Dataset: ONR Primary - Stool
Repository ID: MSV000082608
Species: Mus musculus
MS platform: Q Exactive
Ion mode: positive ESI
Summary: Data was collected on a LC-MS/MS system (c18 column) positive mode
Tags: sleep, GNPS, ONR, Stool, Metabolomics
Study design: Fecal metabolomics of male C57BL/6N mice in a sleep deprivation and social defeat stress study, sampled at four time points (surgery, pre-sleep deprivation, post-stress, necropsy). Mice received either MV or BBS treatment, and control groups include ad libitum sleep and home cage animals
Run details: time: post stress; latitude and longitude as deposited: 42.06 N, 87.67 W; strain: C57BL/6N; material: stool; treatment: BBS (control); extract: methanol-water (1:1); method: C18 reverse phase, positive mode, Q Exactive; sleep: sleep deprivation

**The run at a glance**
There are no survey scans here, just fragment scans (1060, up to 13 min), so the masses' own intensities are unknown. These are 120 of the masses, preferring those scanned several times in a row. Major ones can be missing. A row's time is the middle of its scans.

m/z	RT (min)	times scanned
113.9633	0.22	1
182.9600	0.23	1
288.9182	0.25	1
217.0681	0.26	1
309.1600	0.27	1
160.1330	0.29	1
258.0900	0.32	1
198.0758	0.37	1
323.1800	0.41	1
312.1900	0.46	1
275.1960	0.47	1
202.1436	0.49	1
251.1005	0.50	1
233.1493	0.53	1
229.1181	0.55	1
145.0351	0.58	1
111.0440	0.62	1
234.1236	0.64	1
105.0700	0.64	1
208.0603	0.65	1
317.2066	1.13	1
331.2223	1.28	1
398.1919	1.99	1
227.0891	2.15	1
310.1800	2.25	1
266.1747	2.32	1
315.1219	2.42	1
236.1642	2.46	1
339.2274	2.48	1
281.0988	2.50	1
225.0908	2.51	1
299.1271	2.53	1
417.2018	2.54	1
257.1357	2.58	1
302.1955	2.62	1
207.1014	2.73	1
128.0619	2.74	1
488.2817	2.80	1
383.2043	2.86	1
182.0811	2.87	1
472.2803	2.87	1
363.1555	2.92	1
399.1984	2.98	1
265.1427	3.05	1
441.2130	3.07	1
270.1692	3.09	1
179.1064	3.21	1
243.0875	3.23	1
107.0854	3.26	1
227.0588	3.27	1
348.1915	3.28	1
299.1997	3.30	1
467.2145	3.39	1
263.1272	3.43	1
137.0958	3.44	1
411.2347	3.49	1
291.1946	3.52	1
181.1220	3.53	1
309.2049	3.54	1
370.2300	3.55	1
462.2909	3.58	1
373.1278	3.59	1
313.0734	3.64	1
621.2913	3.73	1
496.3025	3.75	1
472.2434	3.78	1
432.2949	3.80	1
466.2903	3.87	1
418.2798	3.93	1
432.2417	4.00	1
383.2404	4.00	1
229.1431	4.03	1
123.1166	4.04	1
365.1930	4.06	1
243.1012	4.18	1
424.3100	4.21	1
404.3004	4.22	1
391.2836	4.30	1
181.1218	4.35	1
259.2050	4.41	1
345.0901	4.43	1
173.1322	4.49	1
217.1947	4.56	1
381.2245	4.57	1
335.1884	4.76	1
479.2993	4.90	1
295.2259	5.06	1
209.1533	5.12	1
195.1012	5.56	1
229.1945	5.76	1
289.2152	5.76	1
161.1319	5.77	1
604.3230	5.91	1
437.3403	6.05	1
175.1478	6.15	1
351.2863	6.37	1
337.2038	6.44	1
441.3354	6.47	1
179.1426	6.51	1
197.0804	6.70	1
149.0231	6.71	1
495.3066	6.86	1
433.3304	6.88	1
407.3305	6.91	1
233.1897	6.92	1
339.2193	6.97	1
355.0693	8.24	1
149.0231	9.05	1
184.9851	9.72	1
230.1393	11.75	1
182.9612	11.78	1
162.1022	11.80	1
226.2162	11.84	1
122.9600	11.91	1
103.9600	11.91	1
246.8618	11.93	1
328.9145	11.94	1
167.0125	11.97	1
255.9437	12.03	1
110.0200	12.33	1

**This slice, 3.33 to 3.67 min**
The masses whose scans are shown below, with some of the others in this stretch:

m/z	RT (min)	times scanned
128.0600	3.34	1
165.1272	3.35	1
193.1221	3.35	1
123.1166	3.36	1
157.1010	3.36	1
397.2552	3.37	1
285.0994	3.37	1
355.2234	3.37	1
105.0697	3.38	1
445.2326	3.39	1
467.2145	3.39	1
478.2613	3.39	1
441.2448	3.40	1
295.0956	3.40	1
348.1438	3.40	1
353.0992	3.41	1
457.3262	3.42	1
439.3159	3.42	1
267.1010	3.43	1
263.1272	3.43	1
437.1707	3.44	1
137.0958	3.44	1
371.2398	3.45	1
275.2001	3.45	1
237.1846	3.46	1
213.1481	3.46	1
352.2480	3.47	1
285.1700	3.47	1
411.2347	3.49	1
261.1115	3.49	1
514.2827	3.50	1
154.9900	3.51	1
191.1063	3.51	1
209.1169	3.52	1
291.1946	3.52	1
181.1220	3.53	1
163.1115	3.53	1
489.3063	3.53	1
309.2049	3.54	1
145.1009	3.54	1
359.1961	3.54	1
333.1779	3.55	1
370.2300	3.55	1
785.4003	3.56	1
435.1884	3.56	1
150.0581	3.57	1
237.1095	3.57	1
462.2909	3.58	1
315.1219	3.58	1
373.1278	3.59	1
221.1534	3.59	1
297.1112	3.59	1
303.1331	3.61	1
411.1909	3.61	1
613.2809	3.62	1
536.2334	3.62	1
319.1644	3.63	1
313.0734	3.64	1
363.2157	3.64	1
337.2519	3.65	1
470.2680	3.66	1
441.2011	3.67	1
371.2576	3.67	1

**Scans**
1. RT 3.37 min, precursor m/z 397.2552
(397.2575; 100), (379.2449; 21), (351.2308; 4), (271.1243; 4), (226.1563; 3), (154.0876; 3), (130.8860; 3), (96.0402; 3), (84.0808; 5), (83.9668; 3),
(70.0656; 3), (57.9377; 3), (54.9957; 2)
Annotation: Neutral losses: H2O to 379.2449. Small ions: 84.0808 C5H10N+, 70.0656 C4H8N+. Commonly read as 84.0808 (lysine or pipecolate immonium), though other structures fit.

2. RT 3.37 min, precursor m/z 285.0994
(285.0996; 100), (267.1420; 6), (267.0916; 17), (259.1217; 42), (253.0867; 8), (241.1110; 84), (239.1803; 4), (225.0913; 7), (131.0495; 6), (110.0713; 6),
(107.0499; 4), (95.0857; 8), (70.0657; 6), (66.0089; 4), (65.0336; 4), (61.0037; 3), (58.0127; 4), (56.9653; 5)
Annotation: Neutral losses: CO2 to 241.1110. Small ions: 110.0713 C5H8N3+, 95.0857 C7H11+, 70.0657 C4H8N+.

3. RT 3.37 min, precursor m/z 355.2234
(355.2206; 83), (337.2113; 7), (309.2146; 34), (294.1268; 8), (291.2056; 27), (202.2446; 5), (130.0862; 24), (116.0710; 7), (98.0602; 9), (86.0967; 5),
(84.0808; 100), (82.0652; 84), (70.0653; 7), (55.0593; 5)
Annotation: Ion formula probably C18H31N2O5+. A better scan would help confirm this. Confidence 0.71.
Peak assignments:
70.0653: C4H8N+
82.0652: C5H8N+
84.0808: C5H10N+
86.0967: C5H12N+
98.0602: C5H8NO+
116.0710: C5H10NO2+
130.0862: C6H12NO2+
291.2056: C17H27N2O2+
337.2113: C18H29N2O4+
355.2206: precursor

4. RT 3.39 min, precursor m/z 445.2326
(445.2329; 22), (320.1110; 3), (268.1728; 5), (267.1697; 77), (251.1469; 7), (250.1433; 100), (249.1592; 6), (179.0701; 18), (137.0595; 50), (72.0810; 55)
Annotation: [M+H]+ of C24H32N2O6; best candidate, uncertain: JBIR-94, COc1cc(CCC(=O)NCCCCNC(=O)CCc2ccc(O)c(OC)c2)ccc1O. Confidence 0.70. Class: Phenols.
Peak assignments:
72.0810: C4H10N+
137.0595: C8H9O2+
179.0701: C10H11O3+
249.1592: C14H21N2O2+
250.1433: C14H20NO3+
267.1697: C14H23N2O3+
445.2329: precursor
Candidates for C24H32N2O6 [M+H]+, with the chance of each:
JBIR-94, COc1cc(CCC(=O)NCCCCNC(=O)CCc2ccc(O)c(OC)c2)ccc1O 0.70
something else 0.30

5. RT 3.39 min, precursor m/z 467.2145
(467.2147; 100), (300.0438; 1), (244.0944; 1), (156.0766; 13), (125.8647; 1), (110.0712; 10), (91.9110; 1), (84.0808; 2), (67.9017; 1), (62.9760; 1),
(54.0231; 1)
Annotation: Comes out with scan 4, and the two masses fit one molecule, C24H32N2O6, as [M+H]+ there and [M+Na]+ here. That would make the ion C24H32N2NaO6+.

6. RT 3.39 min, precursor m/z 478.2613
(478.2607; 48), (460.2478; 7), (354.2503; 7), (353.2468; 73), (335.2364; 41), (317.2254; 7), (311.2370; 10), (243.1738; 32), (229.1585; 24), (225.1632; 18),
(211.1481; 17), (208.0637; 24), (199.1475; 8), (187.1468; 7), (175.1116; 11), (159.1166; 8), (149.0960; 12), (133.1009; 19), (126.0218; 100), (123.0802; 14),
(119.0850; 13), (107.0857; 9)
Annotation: C26H40NO5S+; most likely C26H43NO7S as [M+H-2H2O]+. No structure assigned. Confidence 0.74. Class: Steroids and steroid derivatives.
Peak assignments:
107.0857: C8H11+
119.0850: C9H11+
123.0802: C8H11O+
126.0218: C2H8NO3S+
133.1009: C10H13+
149.0960: C10H13O+
159.1166: C12H15+
175.1116: C12H15O+
199.1475: C15H19+
208.0637: C7H14NO4S+
211.1481: C16H19+
225.1632: C17H21+
229.1585: C16H21O+
243.1738: C17H23O+
311.2370: C22H31O+
317.2254: C24H29+
335.2364: C24H31O+
353.2468: C24H33O2+
478.2607: precursor
Candidates, with the chance of each:
CC(CCC(=O)NCCS(=O)(=O)O)C1CCC2C3C=CC4CC(=O)CCC4(C)C3CC(O)C12C as [M+H-H2O]+ (in silico) 0.07
CC(CCC(=O)NCCS(=O)(=O)O)C1CCC2=C3CCC4CC(=O)CCC4(C)C3C=CC21C as [M+H]+ (in silico) 0.04
something else 0.89

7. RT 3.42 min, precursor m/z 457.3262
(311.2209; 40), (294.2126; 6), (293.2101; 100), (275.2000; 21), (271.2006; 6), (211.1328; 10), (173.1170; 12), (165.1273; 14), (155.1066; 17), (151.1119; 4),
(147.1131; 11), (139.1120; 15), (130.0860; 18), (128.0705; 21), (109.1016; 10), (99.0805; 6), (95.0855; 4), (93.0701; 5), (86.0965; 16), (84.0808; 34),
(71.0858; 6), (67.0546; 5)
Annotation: Ion formula probably C24H45N2O6+. A better scan would help confirm this. Confidence 0.71.
Peak assignments:
67.0546: C5H7+
71.0858: C5H11+
84.0808: C5H10N+
86.0965: C5H12N+
93.0701: C7H9+
95.0855: C7H11+
99.0805: C6H11O+
109.1016: C8H13+
128.0705: C6H10NO2+
130.0860: C6H12NO2+
139.1120: C9H15O+
147.1131: C6H15N2O2+
151.1119: C10H15O+
155.1066: C9H15O2+
165.1273: C11H17O+
173.1170: C9H17O3+
211.1328: C12H19O3+
271.2006: C14H27N2O3+
293.2101: C18H29O3+
311.2209: C18H31O4+

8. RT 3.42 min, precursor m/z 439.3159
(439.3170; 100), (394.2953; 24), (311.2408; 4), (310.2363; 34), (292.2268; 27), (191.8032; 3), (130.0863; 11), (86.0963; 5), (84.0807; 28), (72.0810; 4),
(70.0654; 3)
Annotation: Ion formula probably C24H43N2O5+. A better scan would help confirm this. Confidence 0.73.
Peak assignments:
70.0654: C4H8N+
72.0810: C4H10N+
84.0807: C5H10N+
86.0963: C5H12N+
130.0863: C6H12NO2+
292.2268: C18H30NO2+
310.2363: C18H32NO3+
394.2953: C23H40NO4+
439.3170: precursor

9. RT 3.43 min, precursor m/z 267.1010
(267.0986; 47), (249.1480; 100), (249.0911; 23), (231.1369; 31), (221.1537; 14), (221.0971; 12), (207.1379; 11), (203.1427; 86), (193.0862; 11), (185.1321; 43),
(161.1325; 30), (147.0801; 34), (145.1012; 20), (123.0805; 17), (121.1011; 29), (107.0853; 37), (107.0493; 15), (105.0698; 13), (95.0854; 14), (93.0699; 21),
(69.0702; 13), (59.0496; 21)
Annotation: The ion is C17H15O3+.

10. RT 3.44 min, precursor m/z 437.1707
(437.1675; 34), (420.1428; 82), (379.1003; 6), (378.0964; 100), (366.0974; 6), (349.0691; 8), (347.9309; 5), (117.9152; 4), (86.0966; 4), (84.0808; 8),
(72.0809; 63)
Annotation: Ion formula probably C24H25N2O6+. Confidence 0.82.
Peak assignments:
72.0809: C4H10N+
84.0808: C5H10N+
349.0691: C20H13O6+
366.0974: C20H16NO6+
378.0964: C21H16NO6+
420.1428: C24H22NO6+
437.1675: precursor

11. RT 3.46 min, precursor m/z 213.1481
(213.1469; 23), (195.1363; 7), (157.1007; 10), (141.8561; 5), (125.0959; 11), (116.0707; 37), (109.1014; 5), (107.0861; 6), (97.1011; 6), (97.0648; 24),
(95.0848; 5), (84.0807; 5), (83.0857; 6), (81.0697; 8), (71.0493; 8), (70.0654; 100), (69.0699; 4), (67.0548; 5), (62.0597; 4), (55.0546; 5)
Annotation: Small ions: 125.0959 C8H13O+, 107.0861 C8H11+, 97.1011 C7H13+, 97.0648 C6H9O+, 83.0857 C6H11+, 81.0697 C6H9+, 71.0493 C4H7O+, 55.0546 C4H7+.

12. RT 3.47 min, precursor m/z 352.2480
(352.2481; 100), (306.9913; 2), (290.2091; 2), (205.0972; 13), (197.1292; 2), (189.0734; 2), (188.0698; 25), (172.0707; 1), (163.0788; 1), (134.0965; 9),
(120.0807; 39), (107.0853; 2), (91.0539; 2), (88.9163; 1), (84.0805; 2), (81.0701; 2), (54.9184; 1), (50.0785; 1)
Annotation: Ion formula probably C20H34NO4+. A better scan would help confirm this. Confidence 0.69.
Peak assignments:
81.0701: C6H9+
84.0805: C5H10N+
91.0539: C7H7+
107.0853: C8H11+
120.0807: C8H10N+
134.0965: C9H12N+
188.0698: C11H10NO2+
352.2481: precursor

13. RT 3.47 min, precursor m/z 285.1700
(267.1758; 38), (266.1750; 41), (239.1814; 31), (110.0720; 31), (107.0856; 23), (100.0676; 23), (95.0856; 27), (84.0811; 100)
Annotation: Small ions: 107.0856 C8H11+, 95.0856 C7H11+, 84.0811 C5H10N+. Commonly read as 84.0811 (lysine or pipecolate immonium), though other structures fit.

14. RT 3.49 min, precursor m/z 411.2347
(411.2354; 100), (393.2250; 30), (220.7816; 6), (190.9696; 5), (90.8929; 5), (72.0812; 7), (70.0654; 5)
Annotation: Neutral losses: H2O to 393.2250. Small ions: 72.0812 C4H10N+, 70.0654 C4H8N+. Commonly read as 70.0654 (proline immonium), though other structures fit.

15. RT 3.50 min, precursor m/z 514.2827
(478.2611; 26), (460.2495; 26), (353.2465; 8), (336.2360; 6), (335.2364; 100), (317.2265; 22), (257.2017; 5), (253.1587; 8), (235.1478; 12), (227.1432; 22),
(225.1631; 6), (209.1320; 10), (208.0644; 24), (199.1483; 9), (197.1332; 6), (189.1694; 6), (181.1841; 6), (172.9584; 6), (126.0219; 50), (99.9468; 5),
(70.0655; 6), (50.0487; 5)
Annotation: [M+H]+ of C26H43NO7S; best candidate, uncertain: 7-oxo-taurodeoxycholate, CC(CCC(=O)NCCS(=O)(=O)O)C1CCC2C3C(=O)CC4CC(O)CCC4(C)C3CC(O)C12C. Confidence 0.52. Class: Steroids and steroid derivatives.
Peak assignments:
70.0655: C4H8N+
126.0219: C2H8NO3S+
197.1332: C15H17+
199.1483: C15H19+
208.0644: C7H14NO4S+
209.1320: C16H17+
225.1631: C17H21+
227.1432: C16H19O+
235.1478: C18H19+
253.1587: C18H21O+
317.2265: C24H29+
335.2364: C24H31O+
336.2360: C20H34NOS+
353.2465: C24H33O2+
460.2495: C26H38NO4S+
478.2611: C26H40NO5S+
Candidates for C26H43NO7S [M+H]+, with the chance of each:
7-oxo-taurodeoxycholate, CC(CCC(=O)NCCS(=O)(=O)O)C1CCC2C3C(=O)CC4CC(O)CCC4(C)C3CC(O)C12C 0.52
something else 0.48

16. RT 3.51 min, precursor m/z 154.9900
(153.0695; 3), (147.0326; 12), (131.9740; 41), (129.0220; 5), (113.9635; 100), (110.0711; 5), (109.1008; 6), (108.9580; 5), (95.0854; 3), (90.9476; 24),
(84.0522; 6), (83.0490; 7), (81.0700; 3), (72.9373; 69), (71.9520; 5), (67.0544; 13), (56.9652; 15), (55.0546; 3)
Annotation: Likely inorganic or metal-containing ion. Confidence 0.80.

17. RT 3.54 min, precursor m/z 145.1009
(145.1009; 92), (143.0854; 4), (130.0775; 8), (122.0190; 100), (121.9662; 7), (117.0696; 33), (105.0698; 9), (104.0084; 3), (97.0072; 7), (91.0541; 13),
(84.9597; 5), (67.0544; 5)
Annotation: The ion is C11H13+.

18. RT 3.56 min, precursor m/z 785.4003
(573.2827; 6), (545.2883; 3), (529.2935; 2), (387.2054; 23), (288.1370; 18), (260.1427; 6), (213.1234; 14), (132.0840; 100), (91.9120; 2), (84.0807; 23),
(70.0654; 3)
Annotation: C38H57N8O8S+; most likely C38H56N8O8S as [M+H]+. No structure assigned. Confidence 0.78.
Peak assignments:
84.0807: C5H10N+
132.0840: C6H14NS+
Candidates for C38H56N8O8S [M+H]+, with the chance of each:
CSCCC(C(=O)NC(CCC(N)=O)C(=O)NC(C(=O)NC(Cc1c[nH]c2ccccc12)C(=O)N1CCCC1C(=O)N1CCCC1C(=O)O)C(C)C)N(C)C (in silico) 0.10
something else 0.90

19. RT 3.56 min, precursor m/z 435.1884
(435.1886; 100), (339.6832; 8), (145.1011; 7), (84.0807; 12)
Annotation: Ion formula probably C23H28N2NaO5+. A better scan would help confirm this. Confidence 0.69.
Peak assignments:
84.0807: C5H10N+
145.1011: C11H13+
435.1886: precursor
Candidates for C23H28N2O5 [M+Na]+, with the chance of each:
CCOc1cccc(C(O)=C2C(=O)C(=O)N(CCCN(C)C)C2c2ccc(C)o2)c1 0.11
CCCOc1ccc(C(O)=C2C(=O)C(=O)N(CCCN(C)C)C2c2ccco2)cc1 0.04
CC(C)Oc1ccc(C(O)=C2C(=O)C(=O)N(CCCN(C)C)C2c2ccco2)cc1 0.04
something else 0.81

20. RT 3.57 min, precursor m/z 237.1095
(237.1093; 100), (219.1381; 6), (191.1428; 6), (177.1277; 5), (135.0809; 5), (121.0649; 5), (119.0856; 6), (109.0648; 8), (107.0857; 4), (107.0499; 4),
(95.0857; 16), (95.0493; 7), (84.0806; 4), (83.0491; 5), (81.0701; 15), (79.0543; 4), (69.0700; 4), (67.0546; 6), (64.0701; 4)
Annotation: Small ions: 109.0648 C7H9O+, 107.0857 C8H11+, 95.0857 C7H11+, 95.0493 C6H7O+, 84.0806 C5H10N+, 83.0491 C5H7O+, 81.0701 C6H9+, 79.0543 C6H7+, 69.0700 C5H9+, 67.0546 C5H7+. Commonly read as 84.0806 (lysine or pipecolate immonium), though other structures fit.

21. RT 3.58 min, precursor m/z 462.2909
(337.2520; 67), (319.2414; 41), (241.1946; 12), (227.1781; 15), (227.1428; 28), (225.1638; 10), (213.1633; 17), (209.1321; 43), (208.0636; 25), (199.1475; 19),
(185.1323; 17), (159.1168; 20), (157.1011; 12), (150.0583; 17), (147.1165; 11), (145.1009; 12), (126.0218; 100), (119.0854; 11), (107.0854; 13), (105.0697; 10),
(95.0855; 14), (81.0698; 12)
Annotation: Small ions: 159.1168 C12H15+, 157.1011 C12H13+, 147.1165 C11H15+, 145.1009 C11H13+, 119.0854 C9H11+, 107.0854 C8H11+, 105.0697 C8H9+, 95.0855 C7H11+, 81.0698 C6H9+.

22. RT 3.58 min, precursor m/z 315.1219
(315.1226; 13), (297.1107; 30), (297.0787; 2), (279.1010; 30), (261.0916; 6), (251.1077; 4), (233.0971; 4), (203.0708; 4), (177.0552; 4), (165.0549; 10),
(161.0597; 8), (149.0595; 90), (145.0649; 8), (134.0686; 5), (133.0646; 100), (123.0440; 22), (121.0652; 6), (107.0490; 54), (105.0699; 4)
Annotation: C18H19O5+; most likely C18H18O5 as [M+H]+. No structure assigned. Confidence 0.97. Class: Furanoid lignans.
Peak assignments:
107.0490: C7H7O+
121.0652: C8H9O+
123.0440: C7H7O2+
133.0646: C9H9O+
145.0649: C10H9O+
149.0595: C9H9O2+
161.0597: C10H9O2+
165.0549: C9H9O3+
177.0552: C10H9O3+
203.0708: C12H11O3+
261.0916: C18H13O2+
279.1010: C18H15O3+
297.1107: C18H17O4+
315.1226: precursor
Candidates for C18H18O5 [M+H]+, with the chance of each:
5-Hydroxyenterolactone, O=C1OCC(Cc2cccc(O)c2)C1Cc1cc(O)cc(O)c1 0.26
4'-Hydroxyenterolactone, O=C1OCC(Cc2ccc(O)c(O)c2)C1Cc1cccc(O)c1 0.10
4-Hydroxyenterolactone, O=C1OCC(Cc2cccc(O)c2)C1Cc1ccc(O)c(O)c1 0.08
6'-Hydroxyenterolactone, O=C1OCC(Cc2cc(O)ccc2O)C1Cc1cccc(O)c1 0.04
6-Hydroxyenterolactone, O=C1OCC(Cc2cccc(O)c2)C1Cc1cc(O)ccc1O 0.04
something else 0.48

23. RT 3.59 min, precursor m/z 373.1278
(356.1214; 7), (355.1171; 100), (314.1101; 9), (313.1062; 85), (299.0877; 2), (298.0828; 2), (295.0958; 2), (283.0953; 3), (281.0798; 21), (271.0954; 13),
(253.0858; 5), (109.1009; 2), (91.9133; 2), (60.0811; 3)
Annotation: C20H21O7+; most likely C20H20O7 as [M+H]+. No structure assigned. Confidence 0.88.
Peak assignments:
253.0858: C16H13O3+
271.0954: C16H15O4+
281.0798: C17H13O4+
313.1062: C18H17O5+
355.1171: C20H19O6+

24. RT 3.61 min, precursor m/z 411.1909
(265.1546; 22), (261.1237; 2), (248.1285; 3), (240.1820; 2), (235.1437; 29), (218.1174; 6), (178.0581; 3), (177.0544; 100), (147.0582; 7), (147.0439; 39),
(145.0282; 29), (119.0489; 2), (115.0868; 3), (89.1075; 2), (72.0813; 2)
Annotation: [M+H]+ of C23H26N2O5, probably COc1cc(C=CC(=O)NCCCCNC(=O)C=Cc2ccc(O)cc2)ccc1O. Confidence 0.72. Class: Cinnamic acids and derivatives.
Peak assignments:
145.0282: C9H5O2+
147.0439: C9H7O2+ coumaroyl acylium
177.0544: C10H9O3+ feruloyl acylium
218.1174: C13H16NO2+ from *CCCCNC(=O)C=Cc1ccc(O)cc1
235.1437: C13H19N2O2+ from *NCCCCNC(=O)C=Cc1ccc(O)cc1
265.1546: C14H21N2O3+
Candidates for C23H26N2O5 [M+H]+, with the chance of each:
COc1cc(C=CC(=O)NCCCCNC(=O)C=Cc2ccc(O)cc2)ccc1O 0.72
Coumaroyl feruloylputrescine, COc1cc(C=CC(=O)N(CCCCN)C(=O)C=Cc2ccc(O)cc2)ccc1O 0.04
something else 0.24

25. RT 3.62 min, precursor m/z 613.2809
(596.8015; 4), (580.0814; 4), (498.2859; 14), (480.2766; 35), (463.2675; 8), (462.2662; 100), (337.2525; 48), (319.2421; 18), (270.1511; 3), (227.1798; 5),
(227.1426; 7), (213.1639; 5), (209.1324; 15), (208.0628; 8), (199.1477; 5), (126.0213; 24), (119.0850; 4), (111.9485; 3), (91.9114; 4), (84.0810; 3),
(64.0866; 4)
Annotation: The ion is C26H49N2O10S2+. Confidence 0.99. Class: Steroids and steroid derivatives.
Peak assignments:
119.0850: C9H11+
126.0213: C2H8NO3S+
199.1477: C15H19+
213.1639: C16H21+
227.1426: C16H19O+
227.1798: C17H23+

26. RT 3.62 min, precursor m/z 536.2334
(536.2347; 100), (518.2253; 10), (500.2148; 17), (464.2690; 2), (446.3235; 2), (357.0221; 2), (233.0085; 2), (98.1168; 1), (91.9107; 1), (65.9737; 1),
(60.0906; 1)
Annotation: C24H34N5O9+; most likely C24H33N5O9 as [M+H]+. No structure assigned. A better scan would help confirm this. Confidence 0.72.
Peak assignments:
500.2148: C24H30N5O7+
518.2253: C24H32N5O8+
536.2347: precursor
Candidates for C24H33N5O9 [M+H]+, with the chance of each:
Cc1cc2nc3c(=O)[nH]c(=O)nc-3n(CCCCCCC(=O)O)c2cc1NCC(O)C(O)C(O)C(O)CO 0.22
Cc1cc2nc3c(=O)n(CCCCCCC(=O)O)c(=O)[nH]c3nc2cc1NCC(O)C(O)C(O)C(O)CO 0.11
something else 0.67

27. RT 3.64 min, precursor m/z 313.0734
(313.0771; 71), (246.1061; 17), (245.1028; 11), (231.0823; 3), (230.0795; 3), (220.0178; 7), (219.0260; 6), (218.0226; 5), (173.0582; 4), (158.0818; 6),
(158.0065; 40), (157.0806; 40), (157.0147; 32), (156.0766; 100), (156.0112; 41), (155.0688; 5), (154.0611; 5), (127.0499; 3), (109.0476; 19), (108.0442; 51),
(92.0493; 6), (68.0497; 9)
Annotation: Small ions: 156.0766 C6H10N3O2+, 108.0442 C6H6NO+, 92.0493 C6H6N+, 68.0497 C4H6N+.

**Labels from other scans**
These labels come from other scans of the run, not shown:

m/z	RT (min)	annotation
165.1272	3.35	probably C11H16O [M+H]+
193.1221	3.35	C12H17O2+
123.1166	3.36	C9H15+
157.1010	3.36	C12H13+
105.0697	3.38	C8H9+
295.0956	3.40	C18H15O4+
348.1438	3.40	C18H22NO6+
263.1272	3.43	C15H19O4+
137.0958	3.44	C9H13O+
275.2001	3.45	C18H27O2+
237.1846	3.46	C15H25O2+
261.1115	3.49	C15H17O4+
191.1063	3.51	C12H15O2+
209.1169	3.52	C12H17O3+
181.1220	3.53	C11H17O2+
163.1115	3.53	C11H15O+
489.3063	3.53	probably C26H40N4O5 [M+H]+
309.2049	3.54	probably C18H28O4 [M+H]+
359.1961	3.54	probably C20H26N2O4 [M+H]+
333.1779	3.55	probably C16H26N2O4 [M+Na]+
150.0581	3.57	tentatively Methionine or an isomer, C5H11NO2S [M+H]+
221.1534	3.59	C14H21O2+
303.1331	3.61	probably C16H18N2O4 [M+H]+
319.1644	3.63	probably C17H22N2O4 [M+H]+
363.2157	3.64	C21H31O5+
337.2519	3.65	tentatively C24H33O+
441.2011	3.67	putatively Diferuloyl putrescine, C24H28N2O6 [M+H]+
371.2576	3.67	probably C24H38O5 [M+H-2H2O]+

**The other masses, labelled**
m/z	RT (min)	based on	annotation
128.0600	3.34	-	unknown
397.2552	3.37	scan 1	unknown
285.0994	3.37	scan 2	unknown
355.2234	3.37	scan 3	tentatively C18H31N2O5+
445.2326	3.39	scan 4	tentatively JBIR-94, C24H32N2O6 [M+H]+
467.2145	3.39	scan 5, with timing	probably [M+Na]+ of the molecule that gives 445.2326 (tentatively JBIR-94)
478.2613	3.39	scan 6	probably C26H43NO7S [M+H-2H2O]+
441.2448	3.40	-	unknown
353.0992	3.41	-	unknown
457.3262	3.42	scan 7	tentatively C24H45N2O6+
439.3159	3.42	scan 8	tentatively C24H43N2O5+
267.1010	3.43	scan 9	probably C17H15O3+
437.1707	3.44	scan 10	tentatively C24H25N2O6+
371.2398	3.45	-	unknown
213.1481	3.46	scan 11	unknown
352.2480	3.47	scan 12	tentatively C20H34NO4+
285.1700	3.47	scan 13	unknown
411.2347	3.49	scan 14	unknown
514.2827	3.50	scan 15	tentatively 7-oxo-taurodeoxycholate, C26H43NO7S [M+H]+
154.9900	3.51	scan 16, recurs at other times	probably an inorganic or metal-containing ion (perhaps background, or a peak's tail)
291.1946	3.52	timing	probably [M+H-H2O]+ of the molecule that gives 309.2049 (C18H28O4)
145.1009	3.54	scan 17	probably C11H13+
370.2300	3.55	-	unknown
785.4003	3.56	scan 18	probably C38H56N8O8S [M+H]+
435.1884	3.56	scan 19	tentatively C23H28N2NaO5+
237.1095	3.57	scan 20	unknown
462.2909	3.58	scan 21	unknown
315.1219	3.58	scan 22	probably C18H18O5 [M+H]+
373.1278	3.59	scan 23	probably C20H20O7 [M+H]+
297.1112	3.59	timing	probably [M+H-H2O]+ of the molecule that gives 315.1219 (C18H18O5)
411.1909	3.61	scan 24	likely COc1cc(C=CC(=O)NCCCCNC(=O)C=Cc2ccc(O)cc2)ccc1O, C23H26N2O5 [M+H]+
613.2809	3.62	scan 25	C26H49N2O10S2+
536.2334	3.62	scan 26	probably C24H33N5O9 [M+H]+
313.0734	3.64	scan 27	unknown
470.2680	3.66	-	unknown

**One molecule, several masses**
- At 3.39 min, 2 masses probably come from one molecule, tentatively JBIR-94 (C24H32N2O6): 445.2326 [M+H]+ and 467.2145 [M+Na]+.
- At 3.54 min, 2 masses probably come from one molecule, C18H28O4: 309.2049 [M+H]+ and 291.1946 [M+H-H2O]+.
- At 3.58 min, 2 masses probably come from one molecule, C18H18O5: 315.1219 [M+H]+ and 297.1112 [M+H-H2O]+.